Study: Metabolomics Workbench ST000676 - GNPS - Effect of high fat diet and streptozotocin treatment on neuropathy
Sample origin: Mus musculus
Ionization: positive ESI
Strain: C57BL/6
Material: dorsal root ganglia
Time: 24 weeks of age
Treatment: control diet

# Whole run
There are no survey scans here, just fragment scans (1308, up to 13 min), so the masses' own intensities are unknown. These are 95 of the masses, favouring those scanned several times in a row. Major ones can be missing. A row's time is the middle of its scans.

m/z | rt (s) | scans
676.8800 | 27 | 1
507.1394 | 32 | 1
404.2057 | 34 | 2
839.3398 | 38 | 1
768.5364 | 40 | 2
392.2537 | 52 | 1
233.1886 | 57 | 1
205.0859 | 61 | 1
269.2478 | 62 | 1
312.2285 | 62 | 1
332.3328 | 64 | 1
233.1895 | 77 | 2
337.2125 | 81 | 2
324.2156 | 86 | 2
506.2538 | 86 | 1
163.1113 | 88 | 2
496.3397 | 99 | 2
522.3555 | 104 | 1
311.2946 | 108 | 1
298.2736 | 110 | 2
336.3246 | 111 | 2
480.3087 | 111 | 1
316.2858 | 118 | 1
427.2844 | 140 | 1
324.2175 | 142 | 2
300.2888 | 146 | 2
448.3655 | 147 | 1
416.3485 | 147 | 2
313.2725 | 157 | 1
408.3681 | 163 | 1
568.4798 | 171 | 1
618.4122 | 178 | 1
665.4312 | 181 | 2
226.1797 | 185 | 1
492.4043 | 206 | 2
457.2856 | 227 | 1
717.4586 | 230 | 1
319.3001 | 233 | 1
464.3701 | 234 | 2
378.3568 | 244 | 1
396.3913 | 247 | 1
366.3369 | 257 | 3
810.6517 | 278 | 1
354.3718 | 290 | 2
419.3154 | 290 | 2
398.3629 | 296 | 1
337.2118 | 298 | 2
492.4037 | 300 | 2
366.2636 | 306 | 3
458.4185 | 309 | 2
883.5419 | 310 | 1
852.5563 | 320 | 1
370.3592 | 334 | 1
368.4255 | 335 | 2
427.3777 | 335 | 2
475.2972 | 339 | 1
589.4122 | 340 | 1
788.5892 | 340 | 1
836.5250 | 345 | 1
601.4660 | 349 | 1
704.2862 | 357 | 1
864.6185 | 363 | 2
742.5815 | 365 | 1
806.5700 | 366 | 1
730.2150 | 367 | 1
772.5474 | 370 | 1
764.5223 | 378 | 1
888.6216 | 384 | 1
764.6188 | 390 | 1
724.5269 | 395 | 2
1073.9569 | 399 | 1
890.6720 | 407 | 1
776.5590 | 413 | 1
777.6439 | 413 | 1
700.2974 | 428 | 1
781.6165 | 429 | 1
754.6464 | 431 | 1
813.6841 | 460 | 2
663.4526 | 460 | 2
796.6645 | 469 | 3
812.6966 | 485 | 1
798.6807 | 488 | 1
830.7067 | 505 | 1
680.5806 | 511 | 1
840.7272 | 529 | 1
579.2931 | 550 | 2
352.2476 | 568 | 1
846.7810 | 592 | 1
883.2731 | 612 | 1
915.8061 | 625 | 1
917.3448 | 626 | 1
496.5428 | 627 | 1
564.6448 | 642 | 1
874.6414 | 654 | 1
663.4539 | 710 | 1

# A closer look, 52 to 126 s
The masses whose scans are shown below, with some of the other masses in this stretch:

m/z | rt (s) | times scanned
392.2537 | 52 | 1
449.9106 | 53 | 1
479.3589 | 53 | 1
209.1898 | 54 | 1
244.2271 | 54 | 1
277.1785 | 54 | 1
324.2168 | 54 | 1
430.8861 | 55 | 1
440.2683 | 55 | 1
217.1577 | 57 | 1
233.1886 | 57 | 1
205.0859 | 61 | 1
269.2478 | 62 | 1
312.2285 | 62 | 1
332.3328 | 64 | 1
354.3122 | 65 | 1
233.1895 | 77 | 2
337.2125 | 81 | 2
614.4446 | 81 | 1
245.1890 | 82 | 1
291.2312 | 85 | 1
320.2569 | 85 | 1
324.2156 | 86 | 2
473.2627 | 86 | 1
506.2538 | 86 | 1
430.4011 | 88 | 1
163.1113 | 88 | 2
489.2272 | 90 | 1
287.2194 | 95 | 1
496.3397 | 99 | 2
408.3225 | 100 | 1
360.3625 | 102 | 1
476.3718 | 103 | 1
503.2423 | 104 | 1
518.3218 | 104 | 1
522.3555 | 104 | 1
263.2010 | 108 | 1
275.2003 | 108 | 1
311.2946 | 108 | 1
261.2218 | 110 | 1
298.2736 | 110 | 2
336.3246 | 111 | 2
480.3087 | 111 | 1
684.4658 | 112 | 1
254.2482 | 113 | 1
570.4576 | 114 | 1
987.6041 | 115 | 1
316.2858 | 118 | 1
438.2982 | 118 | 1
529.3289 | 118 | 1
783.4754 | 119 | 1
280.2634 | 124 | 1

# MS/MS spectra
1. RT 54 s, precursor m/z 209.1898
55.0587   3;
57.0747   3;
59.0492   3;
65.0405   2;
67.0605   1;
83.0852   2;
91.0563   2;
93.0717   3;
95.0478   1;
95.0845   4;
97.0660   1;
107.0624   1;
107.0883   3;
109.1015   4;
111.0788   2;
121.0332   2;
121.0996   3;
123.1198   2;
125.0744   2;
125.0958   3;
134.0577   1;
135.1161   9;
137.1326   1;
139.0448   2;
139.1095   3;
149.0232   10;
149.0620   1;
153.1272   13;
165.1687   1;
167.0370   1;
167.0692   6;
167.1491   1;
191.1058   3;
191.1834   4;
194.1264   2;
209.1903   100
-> Composition C14H25O+; not identified further. A better scan would help confirm this.

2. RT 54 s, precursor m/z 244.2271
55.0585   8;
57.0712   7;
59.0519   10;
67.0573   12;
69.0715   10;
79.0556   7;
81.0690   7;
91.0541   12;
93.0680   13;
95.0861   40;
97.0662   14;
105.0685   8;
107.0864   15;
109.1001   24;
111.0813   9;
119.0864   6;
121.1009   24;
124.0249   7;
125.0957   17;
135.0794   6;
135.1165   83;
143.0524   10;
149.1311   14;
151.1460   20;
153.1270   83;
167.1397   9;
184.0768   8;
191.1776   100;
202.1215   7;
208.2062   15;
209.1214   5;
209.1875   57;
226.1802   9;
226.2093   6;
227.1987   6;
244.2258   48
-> Ion formula probably C14H30NO2+. A better scan would help confirm this.

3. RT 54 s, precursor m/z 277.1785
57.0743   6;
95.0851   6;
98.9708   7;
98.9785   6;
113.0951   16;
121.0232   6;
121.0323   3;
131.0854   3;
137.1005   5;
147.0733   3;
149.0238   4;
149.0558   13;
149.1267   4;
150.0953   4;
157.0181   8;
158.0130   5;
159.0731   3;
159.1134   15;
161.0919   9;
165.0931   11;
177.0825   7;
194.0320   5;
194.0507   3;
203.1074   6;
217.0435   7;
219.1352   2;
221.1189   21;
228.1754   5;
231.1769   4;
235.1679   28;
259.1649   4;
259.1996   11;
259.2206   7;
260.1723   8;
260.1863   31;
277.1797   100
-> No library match. No confident formula. Neutral losses: C2H2O to 235.1679. Fragments with one fitting formula: 131.0854 C10H11+, 95.0851 C7H11+.

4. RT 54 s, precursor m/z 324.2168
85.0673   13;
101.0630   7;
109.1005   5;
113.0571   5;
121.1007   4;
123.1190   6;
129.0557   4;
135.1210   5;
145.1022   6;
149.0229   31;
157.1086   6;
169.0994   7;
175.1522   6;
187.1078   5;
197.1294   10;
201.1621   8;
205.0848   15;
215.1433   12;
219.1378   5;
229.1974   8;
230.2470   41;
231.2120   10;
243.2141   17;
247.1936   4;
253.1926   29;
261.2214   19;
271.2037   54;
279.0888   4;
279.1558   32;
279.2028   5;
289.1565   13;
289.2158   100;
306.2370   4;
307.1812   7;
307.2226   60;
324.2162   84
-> Ion formula probably C18H30NO4+. A better scan would help confirm this. Some main peaks are unassigned, so the spectrum may be mixed.

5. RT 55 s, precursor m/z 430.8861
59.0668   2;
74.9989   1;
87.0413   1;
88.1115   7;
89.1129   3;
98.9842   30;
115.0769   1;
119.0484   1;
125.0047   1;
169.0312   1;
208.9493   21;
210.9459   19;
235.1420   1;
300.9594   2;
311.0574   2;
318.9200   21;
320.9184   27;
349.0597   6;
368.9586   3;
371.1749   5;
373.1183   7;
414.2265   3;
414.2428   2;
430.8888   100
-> Likely inorganic or metal-containing ion. (p = 0.80)

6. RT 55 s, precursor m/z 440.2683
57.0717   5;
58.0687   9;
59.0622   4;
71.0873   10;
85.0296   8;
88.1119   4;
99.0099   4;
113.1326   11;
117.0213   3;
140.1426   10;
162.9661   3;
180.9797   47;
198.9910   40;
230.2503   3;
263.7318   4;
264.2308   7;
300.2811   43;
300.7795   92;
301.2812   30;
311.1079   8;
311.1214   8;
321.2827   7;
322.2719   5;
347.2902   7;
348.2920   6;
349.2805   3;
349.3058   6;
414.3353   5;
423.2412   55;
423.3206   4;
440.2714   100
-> Composition C20H42NO7S+; not identified further. (p = 0.96). Class: Fatty Acyls.
Peaks: 113.1326: C8H17+ | 180.9797: C4H5O6S+ | 198.9910: C4H7O7S+ | 264.2308: C17H30NO+ | 423.2412: C20H39O7S+ (NH3 lost) | 440.2714: precursor

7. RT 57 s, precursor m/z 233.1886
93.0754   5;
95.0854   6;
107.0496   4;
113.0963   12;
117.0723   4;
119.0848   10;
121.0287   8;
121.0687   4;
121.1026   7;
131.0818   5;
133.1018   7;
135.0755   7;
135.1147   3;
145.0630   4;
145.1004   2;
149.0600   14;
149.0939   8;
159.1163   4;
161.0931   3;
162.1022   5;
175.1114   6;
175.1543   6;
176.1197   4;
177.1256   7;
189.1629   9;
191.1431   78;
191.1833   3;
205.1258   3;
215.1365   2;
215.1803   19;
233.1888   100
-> Ion C16H25O+, likely [M+H]+ of C16H24O; structure open. (p = 0.77).
Peaks: 95.0854: C7H11+ | 107.0496: C7H7O+ | 113.0963: C7H13O+ | 119.0848: C9H11+ | 133.1018: C10H13+ | 159.1163: C12H15+ (C4H10O lost) | 175.1114: C12H15O+ (C4H10 lost) | 189.1629: C14H21+ (C2H4O lost) | 191.1431: C13H19O+ (C3H6 lost) | 215.1803: C16H23+ (H2O lost) | 233.1888: precursor

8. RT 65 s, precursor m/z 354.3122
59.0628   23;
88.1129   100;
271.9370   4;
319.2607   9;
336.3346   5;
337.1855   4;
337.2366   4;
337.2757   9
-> Composition C23H41NNa+; not identified further. This ion alone may not settle the call. (p = 0.96).
Peaks: 88.1129: C5H14N+

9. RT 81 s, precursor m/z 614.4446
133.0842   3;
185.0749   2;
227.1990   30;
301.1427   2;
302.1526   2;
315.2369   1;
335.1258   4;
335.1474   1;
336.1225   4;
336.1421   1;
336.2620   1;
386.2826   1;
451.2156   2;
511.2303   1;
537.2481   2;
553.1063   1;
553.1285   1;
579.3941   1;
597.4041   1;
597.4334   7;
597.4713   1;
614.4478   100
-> Ion formula probably C30H64NO11+. A better scan would help confirm this.

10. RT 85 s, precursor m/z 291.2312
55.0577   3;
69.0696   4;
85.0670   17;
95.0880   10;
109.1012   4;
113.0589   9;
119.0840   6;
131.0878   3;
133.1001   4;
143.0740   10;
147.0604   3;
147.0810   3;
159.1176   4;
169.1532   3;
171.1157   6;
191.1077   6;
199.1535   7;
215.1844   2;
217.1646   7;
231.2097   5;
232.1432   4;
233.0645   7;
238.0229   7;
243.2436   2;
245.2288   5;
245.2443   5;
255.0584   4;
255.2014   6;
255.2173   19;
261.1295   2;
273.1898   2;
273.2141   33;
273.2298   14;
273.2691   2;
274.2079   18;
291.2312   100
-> Ion formula probably C19H31O2+.

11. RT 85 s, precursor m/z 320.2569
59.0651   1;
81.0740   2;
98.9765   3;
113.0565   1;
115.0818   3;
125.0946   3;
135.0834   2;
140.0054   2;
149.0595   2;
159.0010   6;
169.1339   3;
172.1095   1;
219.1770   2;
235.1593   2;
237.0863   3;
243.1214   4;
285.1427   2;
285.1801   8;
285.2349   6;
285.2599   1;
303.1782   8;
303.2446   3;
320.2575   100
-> Composition C18H35NNaO2+; not identified further. This ion alone may not settle the call.

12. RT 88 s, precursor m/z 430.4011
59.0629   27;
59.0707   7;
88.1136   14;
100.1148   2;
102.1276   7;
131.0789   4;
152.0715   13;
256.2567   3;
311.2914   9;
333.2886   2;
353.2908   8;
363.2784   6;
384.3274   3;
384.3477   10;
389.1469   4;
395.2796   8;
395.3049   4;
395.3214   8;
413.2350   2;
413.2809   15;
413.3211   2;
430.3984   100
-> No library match. No confident formula. Fragments with one fitting formula: 152.0715 C8H10NO2+, 102.1276 C6H16N+.

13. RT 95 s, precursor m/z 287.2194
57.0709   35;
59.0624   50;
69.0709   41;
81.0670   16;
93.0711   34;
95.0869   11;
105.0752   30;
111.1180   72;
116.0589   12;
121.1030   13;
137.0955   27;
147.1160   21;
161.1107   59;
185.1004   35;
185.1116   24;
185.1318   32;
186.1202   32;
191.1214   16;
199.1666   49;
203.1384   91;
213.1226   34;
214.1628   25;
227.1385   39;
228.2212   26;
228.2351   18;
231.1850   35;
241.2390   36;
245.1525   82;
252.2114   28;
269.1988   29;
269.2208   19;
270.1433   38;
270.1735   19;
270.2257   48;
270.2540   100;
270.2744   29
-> Ion formula probably C16H31O4+. A better scan would help confirm this.

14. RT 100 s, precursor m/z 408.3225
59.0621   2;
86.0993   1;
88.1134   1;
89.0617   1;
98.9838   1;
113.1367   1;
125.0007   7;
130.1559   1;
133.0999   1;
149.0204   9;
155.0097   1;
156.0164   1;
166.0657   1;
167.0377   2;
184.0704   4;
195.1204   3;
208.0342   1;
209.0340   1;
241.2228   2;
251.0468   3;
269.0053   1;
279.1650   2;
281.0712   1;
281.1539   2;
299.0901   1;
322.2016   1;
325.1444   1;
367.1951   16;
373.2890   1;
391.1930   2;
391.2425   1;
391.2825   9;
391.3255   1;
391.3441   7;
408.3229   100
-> Ion formula probably C21H47NO4P+.

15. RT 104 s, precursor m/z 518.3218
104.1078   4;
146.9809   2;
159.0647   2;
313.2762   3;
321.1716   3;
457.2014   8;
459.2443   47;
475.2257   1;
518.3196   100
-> Composition C24H50NNaO7P+; not identified further. A better scan would help confirm this.

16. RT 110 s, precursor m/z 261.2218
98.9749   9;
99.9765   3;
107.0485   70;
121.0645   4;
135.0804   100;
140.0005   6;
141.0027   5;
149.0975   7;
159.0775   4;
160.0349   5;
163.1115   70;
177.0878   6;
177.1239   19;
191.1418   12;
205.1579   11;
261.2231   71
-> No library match. Ranked ion formulas (unconfirmed): C18H29O+ 0.79. Assuming C18H29O+: assigned ions: 205.1579 C14H21O+, 163.1115 C11H15O+, 135.0804 C9H11O+, 121.0645 C8H9O+, 107.0485 C7H7O+.

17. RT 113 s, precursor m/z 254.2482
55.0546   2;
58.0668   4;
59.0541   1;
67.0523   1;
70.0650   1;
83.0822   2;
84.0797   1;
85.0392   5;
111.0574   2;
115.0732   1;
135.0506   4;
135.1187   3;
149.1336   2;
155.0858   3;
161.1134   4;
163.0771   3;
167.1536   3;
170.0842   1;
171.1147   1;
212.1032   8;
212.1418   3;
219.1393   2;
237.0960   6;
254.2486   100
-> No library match. No confident formula. Fragments with one fitting formula: 70.0650 C4H8N+, 55.0546 C4H7+.

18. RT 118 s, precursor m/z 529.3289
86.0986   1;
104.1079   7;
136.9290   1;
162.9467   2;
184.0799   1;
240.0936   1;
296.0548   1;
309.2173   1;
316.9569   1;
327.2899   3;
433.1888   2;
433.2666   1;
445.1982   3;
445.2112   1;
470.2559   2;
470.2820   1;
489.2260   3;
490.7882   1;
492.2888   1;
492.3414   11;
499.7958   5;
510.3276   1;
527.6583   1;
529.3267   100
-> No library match. No confident formula. Neutral losses: C3H9N to 470.2559. Fragments with one fitting formula: 104.1079 C5H14NO+. Often a marker: 104.1079 (choline); isomers are possible.

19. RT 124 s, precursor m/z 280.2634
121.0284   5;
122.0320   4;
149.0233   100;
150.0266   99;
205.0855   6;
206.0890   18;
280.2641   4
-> Ion formula probably C18H34NO+. This ion alone may not settle the call. Some main peaks are unassigned, so the spectrum may be mixed.

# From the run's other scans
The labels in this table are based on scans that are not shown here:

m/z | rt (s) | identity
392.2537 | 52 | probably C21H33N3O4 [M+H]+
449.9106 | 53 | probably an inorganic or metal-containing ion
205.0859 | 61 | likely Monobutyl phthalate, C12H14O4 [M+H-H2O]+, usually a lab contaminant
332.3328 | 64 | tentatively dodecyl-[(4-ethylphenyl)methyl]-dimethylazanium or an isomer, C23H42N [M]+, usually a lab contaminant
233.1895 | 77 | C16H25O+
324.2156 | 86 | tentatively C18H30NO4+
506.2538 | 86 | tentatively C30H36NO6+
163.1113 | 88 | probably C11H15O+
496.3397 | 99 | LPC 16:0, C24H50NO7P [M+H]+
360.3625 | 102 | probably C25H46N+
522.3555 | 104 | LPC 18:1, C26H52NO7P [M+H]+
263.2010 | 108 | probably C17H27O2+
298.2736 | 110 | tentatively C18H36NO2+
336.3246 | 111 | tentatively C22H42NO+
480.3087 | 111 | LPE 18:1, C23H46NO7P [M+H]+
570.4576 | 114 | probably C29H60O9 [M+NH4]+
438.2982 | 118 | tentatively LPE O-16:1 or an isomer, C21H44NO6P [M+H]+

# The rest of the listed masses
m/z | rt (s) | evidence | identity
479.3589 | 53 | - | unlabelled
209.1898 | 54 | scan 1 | probably C14H25O+
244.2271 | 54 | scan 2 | tentatively C14H30NO2+
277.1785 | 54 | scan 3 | unlabelled
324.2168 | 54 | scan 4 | tentatively C18H30NO4+ (the spectrum may be mixed)
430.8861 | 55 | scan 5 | probably an inorganic or metal-containing ion
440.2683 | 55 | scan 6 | C20H42NO7S+
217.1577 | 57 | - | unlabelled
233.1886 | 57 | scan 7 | probably C16H24O [M+H]+
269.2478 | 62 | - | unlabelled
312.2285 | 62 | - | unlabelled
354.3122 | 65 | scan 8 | probably C23H41NNa+
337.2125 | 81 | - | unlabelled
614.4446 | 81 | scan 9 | tentatively C30H64NO11+
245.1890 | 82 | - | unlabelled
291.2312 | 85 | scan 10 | tentatively C19H31O2+
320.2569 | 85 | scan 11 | probably C18H35NNaO2+
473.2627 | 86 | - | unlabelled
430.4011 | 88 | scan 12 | unlabelled
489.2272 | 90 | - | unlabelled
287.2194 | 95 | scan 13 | tentatively C16H31O4+
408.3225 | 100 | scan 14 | tentatively C21H47NO4P+
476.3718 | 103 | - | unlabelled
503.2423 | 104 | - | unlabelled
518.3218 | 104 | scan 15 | probably C24H50NNaO7P+
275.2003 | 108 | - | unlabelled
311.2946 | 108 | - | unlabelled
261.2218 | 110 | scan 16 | unlabelled
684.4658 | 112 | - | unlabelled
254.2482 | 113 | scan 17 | unlabelled
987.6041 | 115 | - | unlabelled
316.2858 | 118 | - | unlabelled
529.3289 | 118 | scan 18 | unlabelled
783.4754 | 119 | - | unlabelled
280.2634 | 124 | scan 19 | tentatively C18H34NO+ (the spectrum may be mixed)